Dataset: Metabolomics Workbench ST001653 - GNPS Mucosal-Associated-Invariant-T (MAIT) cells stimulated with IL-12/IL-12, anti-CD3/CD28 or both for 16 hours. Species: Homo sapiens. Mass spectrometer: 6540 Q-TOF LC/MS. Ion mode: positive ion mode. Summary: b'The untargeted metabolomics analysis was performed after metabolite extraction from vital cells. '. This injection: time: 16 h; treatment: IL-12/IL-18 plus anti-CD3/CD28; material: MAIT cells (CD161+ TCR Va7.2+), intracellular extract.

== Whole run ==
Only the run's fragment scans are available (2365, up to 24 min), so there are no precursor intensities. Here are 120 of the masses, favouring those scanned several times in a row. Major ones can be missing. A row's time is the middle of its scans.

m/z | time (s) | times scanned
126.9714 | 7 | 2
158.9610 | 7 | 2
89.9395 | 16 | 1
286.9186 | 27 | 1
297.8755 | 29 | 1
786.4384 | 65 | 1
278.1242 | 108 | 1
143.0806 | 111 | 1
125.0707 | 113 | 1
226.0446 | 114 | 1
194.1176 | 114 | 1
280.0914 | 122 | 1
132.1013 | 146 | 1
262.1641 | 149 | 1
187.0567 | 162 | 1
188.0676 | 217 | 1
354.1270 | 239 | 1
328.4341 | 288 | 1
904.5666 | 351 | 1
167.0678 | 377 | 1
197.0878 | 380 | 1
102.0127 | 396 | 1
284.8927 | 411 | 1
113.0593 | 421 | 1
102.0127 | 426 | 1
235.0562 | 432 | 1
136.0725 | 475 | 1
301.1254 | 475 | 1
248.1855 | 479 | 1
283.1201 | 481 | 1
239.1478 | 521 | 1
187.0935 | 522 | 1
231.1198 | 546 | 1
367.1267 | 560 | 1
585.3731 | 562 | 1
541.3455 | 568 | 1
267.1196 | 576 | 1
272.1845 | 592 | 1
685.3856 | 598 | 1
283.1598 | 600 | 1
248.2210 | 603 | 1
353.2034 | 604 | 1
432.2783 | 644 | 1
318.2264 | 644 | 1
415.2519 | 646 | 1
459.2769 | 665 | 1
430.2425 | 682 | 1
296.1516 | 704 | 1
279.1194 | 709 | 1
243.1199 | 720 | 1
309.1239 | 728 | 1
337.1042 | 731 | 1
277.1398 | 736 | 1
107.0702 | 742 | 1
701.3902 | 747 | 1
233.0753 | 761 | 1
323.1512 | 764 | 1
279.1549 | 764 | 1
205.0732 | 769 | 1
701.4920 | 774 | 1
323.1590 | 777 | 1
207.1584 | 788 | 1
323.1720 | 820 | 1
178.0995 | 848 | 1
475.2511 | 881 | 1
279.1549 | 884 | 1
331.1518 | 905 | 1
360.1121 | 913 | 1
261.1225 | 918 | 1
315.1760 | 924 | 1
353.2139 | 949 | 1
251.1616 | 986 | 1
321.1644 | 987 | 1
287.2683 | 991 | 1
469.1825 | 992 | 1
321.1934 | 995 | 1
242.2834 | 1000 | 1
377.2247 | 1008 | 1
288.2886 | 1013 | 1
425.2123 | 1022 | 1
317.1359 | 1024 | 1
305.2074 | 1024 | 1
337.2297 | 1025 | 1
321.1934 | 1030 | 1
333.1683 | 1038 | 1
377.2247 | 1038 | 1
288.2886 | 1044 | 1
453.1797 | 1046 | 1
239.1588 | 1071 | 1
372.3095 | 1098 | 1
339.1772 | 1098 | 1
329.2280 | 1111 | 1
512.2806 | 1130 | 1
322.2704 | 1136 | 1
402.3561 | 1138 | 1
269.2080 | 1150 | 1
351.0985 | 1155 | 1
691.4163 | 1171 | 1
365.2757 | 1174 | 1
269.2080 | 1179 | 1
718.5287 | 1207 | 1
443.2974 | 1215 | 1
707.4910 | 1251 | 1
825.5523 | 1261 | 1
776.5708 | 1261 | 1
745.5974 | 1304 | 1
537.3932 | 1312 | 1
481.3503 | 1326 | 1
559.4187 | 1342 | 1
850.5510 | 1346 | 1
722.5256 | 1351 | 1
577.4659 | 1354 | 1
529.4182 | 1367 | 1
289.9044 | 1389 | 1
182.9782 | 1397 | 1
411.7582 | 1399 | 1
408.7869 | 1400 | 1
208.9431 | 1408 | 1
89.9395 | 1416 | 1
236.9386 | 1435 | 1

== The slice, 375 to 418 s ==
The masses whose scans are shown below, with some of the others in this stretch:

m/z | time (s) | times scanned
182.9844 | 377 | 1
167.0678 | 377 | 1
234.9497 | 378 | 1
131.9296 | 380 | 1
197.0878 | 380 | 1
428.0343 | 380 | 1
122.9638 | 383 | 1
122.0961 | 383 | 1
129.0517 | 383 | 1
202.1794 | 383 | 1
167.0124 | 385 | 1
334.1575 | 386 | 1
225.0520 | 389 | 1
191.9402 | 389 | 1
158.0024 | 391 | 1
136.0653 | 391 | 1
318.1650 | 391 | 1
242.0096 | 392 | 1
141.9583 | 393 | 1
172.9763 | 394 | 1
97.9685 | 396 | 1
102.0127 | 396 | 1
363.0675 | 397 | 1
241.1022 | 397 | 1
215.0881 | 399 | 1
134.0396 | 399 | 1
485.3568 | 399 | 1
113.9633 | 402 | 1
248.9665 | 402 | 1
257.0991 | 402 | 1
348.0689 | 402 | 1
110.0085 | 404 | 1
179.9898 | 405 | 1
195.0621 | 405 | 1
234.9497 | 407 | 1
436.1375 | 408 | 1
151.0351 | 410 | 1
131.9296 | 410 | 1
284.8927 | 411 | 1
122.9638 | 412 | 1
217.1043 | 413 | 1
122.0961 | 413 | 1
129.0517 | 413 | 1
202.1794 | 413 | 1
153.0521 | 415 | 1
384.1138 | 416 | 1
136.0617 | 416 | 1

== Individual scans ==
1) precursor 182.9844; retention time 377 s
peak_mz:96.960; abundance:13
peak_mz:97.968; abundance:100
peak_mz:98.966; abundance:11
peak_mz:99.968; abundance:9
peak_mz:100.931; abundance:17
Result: Reads as inorganic or metal-containing ion.

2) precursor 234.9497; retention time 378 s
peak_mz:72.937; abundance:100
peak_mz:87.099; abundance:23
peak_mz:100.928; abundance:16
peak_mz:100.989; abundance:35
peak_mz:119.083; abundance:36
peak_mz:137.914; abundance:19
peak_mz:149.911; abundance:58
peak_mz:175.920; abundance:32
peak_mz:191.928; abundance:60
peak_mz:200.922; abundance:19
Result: Reads as inorganic or metal-containing ion.

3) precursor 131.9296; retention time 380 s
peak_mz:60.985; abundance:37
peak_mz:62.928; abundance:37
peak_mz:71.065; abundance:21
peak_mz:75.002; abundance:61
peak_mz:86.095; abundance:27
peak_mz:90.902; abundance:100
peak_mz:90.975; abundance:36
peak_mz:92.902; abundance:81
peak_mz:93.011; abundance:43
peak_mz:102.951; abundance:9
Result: Reads as inorganic or metal-containing ion.

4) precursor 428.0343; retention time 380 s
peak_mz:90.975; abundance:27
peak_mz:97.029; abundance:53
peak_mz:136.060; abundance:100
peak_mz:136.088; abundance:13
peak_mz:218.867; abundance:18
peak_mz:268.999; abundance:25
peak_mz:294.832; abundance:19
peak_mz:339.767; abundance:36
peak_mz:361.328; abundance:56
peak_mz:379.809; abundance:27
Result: Best ion formula, uncertain: C10H16N5O10P2+. This scan alone may not settle the call.

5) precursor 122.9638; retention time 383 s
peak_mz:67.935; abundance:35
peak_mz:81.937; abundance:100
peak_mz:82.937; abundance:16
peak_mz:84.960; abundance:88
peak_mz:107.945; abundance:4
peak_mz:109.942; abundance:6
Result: Reads as inorganic or metal-containing ion.

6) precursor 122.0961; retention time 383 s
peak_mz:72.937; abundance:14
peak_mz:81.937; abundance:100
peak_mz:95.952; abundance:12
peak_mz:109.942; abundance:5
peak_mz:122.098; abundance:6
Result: Best ion formula, uncertain: C8H12N+. Some main peaks are unassigned, so the spectrum may be mixed.

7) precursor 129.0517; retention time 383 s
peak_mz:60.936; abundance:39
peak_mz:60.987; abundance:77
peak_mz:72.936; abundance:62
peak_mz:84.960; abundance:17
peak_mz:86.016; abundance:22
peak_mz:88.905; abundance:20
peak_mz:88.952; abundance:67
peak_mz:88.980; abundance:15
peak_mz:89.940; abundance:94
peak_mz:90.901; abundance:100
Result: Reads as inorganic or metal-containing ion. This scan alone may not settle the call.

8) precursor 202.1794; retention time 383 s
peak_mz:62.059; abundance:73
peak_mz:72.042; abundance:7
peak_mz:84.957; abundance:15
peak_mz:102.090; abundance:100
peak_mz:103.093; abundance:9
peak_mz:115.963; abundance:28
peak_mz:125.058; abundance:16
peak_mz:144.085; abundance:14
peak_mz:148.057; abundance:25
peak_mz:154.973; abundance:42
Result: Best ion formula, uncertain: C11H24NO2+. Some main peaks are unassigned, so the spectrum may be mixed.

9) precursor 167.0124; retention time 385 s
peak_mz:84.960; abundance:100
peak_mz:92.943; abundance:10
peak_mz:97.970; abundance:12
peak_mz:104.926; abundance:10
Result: Reads as inorganic or metal-containing ion.

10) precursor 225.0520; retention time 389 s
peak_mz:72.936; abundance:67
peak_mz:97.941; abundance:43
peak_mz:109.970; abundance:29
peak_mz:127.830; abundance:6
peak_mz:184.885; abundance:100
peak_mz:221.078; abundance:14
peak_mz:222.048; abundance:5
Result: Best ion formula, uncertain: C7H14O6P+. Some main peaks are unassigned, so the spectrum may be mixed.

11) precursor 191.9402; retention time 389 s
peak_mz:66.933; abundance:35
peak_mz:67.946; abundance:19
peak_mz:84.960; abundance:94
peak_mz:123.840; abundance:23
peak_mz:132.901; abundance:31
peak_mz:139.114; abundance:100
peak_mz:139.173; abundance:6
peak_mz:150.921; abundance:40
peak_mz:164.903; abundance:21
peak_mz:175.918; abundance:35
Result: Reads as inorganic or metal-containing ion.

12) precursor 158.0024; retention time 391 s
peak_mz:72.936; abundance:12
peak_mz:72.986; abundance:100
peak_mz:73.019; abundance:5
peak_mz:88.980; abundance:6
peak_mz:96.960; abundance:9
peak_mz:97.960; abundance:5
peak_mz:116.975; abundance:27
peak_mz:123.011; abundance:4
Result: Reads as inorganic or metal-containing ion.

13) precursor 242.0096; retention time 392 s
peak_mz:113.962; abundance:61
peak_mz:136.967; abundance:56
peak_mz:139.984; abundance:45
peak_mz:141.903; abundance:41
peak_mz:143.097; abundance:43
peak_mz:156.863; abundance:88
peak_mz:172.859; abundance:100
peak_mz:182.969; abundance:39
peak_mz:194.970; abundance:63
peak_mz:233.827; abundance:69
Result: Reads as inorganic or metal-containing ion.

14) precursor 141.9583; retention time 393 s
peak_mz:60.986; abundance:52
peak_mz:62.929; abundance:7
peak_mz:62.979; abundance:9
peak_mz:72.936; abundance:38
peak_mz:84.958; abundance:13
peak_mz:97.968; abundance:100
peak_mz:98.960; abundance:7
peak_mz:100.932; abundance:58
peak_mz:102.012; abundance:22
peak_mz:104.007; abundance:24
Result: Reads as inorganic or metal-containing ion.

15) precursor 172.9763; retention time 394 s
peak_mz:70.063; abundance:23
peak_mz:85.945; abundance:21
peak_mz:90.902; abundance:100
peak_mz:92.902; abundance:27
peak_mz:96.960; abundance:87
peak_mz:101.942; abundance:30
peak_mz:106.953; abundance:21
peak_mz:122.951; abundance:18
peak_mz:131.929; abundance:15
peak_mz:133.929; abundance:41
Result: Reads as inorganic or metal-containing ion.

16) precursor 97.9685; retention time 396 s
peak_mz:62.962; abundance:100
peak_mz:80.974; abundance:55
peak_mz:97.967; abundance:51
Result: Reads as inorganic or metal-containing ion. This scan alone may not settle the call.

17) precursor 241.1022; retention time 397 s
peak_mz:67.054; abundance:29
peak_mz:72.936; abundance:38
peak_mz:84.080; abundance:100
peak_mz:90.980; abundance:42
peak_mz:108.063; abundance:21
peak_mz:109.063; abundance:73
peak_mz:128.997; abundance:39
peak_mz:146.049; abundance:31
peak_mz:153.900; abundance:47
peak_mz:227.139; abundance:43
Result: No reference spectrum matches. Formula: undetermined.

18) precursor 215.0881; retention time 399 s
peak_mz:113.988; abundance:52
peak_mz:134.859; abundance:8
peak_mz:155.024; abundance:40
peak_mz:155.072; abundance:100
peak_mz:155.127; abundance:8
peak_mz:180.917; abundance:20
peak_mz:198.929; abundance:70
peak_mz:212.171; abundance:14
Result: Best ion formula, uncertain: C14H15S+. This scan alone may not settle the call. Some main peaks are unassigned, so the spectrum may be mixed.

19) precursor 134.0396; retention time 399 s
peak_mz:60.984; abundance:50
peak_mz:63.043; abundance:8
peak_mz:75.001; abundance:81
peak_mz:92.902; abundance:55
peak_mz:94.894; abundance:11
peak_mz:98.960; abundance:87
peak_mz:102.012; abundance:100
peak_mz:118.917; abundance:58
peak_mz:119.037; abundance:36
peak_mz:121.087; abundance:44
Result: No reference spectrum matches. Formula: undetermined.

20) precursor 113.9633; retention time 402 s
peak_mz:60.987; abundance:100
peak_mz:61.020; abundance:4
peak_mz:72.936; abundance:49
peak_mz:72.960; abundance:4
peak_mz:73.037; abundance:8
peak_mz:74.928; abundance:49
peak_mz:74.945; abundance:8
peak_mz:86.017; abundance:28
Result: Reads as inorganic or metal-containing ion.

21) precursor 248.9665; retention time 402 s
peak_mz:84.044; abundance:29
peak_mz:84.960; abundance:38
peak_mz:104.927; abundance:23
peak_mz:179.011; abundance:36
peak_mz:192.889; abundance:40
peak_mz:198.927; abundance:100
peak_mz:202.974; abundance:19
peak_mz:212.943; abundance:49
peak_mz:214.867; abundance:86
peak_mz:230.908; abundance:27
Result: Reads as inorganic or metal-containing ion.

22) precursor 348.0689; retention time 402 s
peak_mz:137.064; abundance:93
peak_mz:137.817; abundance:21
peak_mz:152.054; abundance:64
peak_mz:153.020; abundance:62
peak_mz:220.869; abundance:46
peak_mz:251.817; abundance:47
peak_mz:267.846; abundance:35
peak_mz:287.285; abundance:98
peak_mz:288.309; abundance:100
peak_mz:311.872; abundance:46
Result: Best ion formula, uncertain: C10H15N5O7P+. This scan alone may not settle the call. Some main peaks are unassigned, so the spectrum may be mixed.

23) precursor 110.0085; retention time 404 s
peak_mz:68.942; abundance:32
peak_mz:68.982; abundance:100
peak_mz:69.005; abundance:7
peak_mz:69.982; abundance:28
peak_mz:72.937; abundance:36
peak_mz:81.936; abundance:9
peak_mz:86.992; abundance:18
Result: Reads as inorganic or metal-containing ion.

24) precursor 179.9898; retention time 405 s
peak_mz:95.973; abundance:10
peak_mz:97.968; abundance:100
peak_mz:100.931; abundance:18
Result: Reads as inorganic or metal-containing ion.

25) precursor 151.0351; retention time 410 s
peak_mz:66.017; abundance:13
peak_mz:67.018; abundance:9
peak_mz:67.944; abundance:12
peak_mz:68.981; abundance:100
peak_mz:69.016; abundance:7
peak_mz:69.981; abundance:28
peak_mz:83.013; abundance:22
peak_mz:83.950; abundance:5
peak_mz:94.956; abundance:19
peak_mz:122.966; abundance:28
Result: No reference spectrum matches. Formula: undetermined.

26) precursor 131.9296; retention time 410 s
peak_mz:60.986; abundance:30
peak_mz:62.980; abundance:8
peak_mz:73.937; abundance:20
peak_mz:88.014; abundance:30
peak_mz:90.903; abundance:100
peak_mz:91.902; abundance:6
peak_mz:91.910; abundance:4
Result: Reads as inorganic or metal-containing ion.

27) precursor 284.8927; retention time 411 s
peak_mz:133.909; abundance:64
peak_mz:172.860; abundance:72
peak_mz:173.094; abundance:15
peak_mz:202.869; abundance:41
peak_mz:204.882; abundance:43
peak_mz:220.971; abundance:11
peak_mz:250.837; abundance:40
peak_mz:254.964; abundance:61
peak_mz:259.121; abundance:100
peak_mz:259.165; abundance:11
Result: Reads as inorganic or metal-containing ion.

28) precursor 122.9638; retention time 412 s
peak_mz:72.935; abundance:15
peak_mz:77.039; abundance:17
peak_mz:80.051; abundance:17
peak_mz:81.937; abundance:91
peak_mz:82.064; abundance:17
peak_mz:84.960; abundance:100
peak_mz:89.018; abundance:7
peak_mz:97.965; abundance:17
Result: Reads as inorganic or metal-containing ion.

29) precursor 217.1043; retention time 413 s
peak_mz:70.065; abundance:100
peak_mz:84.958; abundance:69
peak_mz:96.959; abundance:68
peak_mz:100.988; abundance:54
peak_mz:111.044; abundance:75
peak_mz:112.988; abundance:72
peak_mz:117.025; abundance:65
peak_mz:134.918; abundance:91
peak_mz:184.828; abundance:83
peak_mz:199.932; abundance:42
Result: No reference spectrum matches. Formula: undetermined.

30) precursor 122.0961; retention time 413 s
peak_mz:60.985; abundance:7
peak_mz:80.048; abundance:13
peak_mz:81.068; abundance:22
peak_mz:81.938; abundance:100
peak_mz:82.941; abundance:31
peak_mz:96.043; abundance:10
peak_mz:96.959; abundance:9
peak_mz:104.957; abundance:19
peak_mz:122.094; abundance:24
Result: Best ion formula, uncertain: C8H12N+. This scan alone may not settle the call. Some main peaks are unassigned, so the spectrum may be mixed.

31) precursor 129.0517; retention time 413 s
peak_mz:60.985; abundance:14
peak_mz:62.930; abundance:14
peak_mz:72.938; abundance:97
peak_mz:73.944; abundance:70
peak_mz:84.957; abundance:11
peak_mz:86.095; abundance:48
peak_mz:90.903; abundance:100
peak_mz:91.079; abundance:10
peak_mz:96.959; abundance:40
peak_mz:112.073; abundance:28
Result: Reads as inorganic or metal-containing ion. This scan alone may not settle the call.

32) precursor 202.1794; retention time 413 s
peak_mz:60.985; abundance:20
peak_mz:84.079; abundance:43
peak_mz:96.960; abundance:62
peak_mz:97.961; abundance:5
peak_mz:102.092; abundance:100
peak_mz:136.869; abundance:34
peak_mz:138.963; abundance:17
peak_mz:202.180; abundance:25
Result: Likely 4-Hydroxy-1-(2-hydroxyethyl)-2,2,6,6-tetramethylpiperidine, CC1(C)CC(O)CC(C)(C)N1CCO (C11H23NO2, [M+H]+).

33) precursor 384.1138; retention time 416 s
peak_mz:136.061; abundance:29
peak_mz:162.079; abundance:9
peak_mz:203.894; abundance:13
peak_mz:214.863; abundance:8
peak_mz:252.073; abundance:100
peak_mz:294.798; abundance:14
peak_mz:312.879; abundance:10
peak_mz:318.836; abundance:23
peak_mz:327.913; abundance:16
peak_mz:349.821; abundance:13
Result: Likely S-N6-succinyladenosine, O=C(O)CC(Nc1ncnc2c1ncn2C1OC(CO)C(O)C1O)C(=O)O (C14H17N5O8, [M+H]+).
Candidates for C14H17N5O8 [M+H]+, with the chance of each:
  S-N6-succinyladenosine, O=C(O)CC(Nc1ncnc2c1ncn2C1OC(CO)C(O)C1O)C(=O)O, p=83%
  something else, p=17%
Peak assignments:
  m/z 136.061 C5H6N5+ protonated adenine
  m/z 252.073 C9H10N5O4+ (*n1cnc2c(NC(CC(=O)O)C(=O)O)ncnc21)

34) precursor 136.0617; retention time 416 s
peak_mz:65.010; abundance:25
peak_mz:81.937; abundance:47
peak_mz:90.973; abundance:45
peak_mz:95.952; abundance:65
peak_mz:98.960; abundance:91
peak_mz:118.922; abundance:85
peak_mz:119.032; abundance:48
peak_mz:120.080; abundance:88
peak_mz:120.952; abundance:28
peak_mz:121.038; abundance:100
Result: Ion formula C5H6N5+; adduct and structure open. Some main peaks are unassigned, so the spectrum may be mixed.

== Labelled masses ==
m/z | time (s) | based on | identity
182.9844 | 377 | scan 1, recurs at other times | probably an inorganic or metal-containing ion (perhaps background, or a peak's tail)
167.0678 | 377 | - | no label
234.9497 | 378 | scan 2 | probably an inorganic or metal-containing ion
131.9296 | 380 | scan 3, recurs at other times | probably an inorganic or metal-containing ion (perhaps background, or a peak's tail)
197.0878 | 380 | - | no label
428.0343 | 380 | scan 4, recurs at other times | tentatively C10H16N5O10P2+ (perhaps background, or a peak's tail)
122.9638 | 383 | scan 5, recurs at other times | probably an inorganic or metal-containing ion (perhaps background, or a peak's tail)
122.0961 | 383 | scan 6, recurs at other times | tentatively C8H12N+ (the spectrum may be mixed) (perhaps background, or a peak's tail)
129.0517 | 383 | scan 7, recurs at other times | probably an inorganic or metal-containing ion (perhaps background, or a peak's tail)
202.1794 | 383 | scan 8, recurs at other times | tentatively C11H24NO2+ (the spectrum may be mixed) (perhaps background, or a peak's tail)
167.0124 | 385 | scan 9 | probably an inorganic or metal-containing ion
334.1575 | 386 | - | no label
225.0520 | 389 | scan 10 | tentatively C7H14O6P+ (the spectrum may be mixed)
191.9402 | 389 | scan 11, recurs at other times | probably an inorganic or metal-containing ion (perhaps background, or a peak's tail)
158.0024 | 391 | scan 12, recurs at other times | probably an inorganic or metal-containing ion (perhaps background, or a peak's tail)
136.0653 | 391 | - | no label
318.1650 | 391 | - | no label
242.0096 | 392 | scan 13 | probably an inorganic or metal-containing ion
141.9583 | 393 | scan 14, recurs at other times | probably an inorganic or metal-containing ion (perhaps background, or a peak's tail)
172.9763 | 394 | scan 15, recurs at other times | probably an inorganic or metal-containing ion (perhaps background, or a peak's tail)
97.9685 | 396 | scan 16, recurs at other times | probably an inorganic or metal-containing ion (perhaps background, or a peak's tail)
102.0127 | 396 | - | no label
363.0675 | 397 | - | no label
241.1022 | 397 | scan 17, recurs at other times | no label (perhaps background, or a peak's tail)
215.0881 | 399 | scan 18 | tentatively C14H15S+ (the spectrum may be mixed)
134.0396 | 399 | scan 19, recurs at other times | no label (perhaps background, or a peak's tail)
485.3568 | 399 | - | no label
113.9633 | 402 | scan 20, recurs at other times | probably an inorganic or metal-containing ion (perhaps background, or a peak's tail)
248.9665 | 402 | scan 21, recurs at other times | probably an inorganic or metal-containing ion (perhaps background, or a peak's tail)
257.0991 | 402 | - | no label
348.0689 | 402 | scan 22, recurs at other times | tentatively C10H15N5O7P+ (the spectrum may be mixed) (perhaps background, or a peak's tail)
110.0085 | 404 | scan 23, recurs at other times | probably an inorganic or metal-containing ion (perhaps background, or a peak's tail)
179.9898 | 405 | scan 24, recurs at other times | probably an inorganic or metal-containing ion (perhaps background, or a peak's tail)
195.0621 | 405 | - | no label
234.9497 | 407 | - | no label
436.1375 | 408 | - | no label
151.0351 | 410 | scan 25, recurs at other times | no label (perhaps background, or a peak's tail)
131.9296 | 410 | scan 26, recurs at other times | probably an inorganic or metal-containing ion (perhaps background, or a peak's tail)
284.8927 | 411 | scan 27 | probably an inorganic or metal-containing ion
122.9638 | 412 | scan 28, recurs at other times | probably an inorganic or metal-containing ion (perhaps background, or a peak's tail)
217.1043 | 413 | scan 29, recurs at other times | no label (perhaps background, or a peak's tail)
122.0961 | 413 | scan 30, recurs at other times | tentatively C8H12N+ (the spectrum may be mixed) (perhaps background, or a peak's tail)
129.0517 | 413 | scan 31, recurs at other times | probably an inorganic or metal-containing ion (perhaps background, or a peak's tail)
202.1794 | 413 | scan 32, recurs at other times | likely 4-Hydroxy-1-(2-hydroxyethyl)-2,2,6,6-tetramethylpiperidine, C11H23NO2 [M+H]+, usually a lab contaminant (perhaps background, or a peak's tail)
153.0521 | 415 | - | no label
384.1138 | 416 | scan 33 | likely S-N6-succinyladenosine, C14H17N5O8 [M+H]+
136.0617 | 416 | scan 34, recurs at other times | probably C5H6N5+ (the spectrum may be mixed) (perhaps background, or a peak's tail)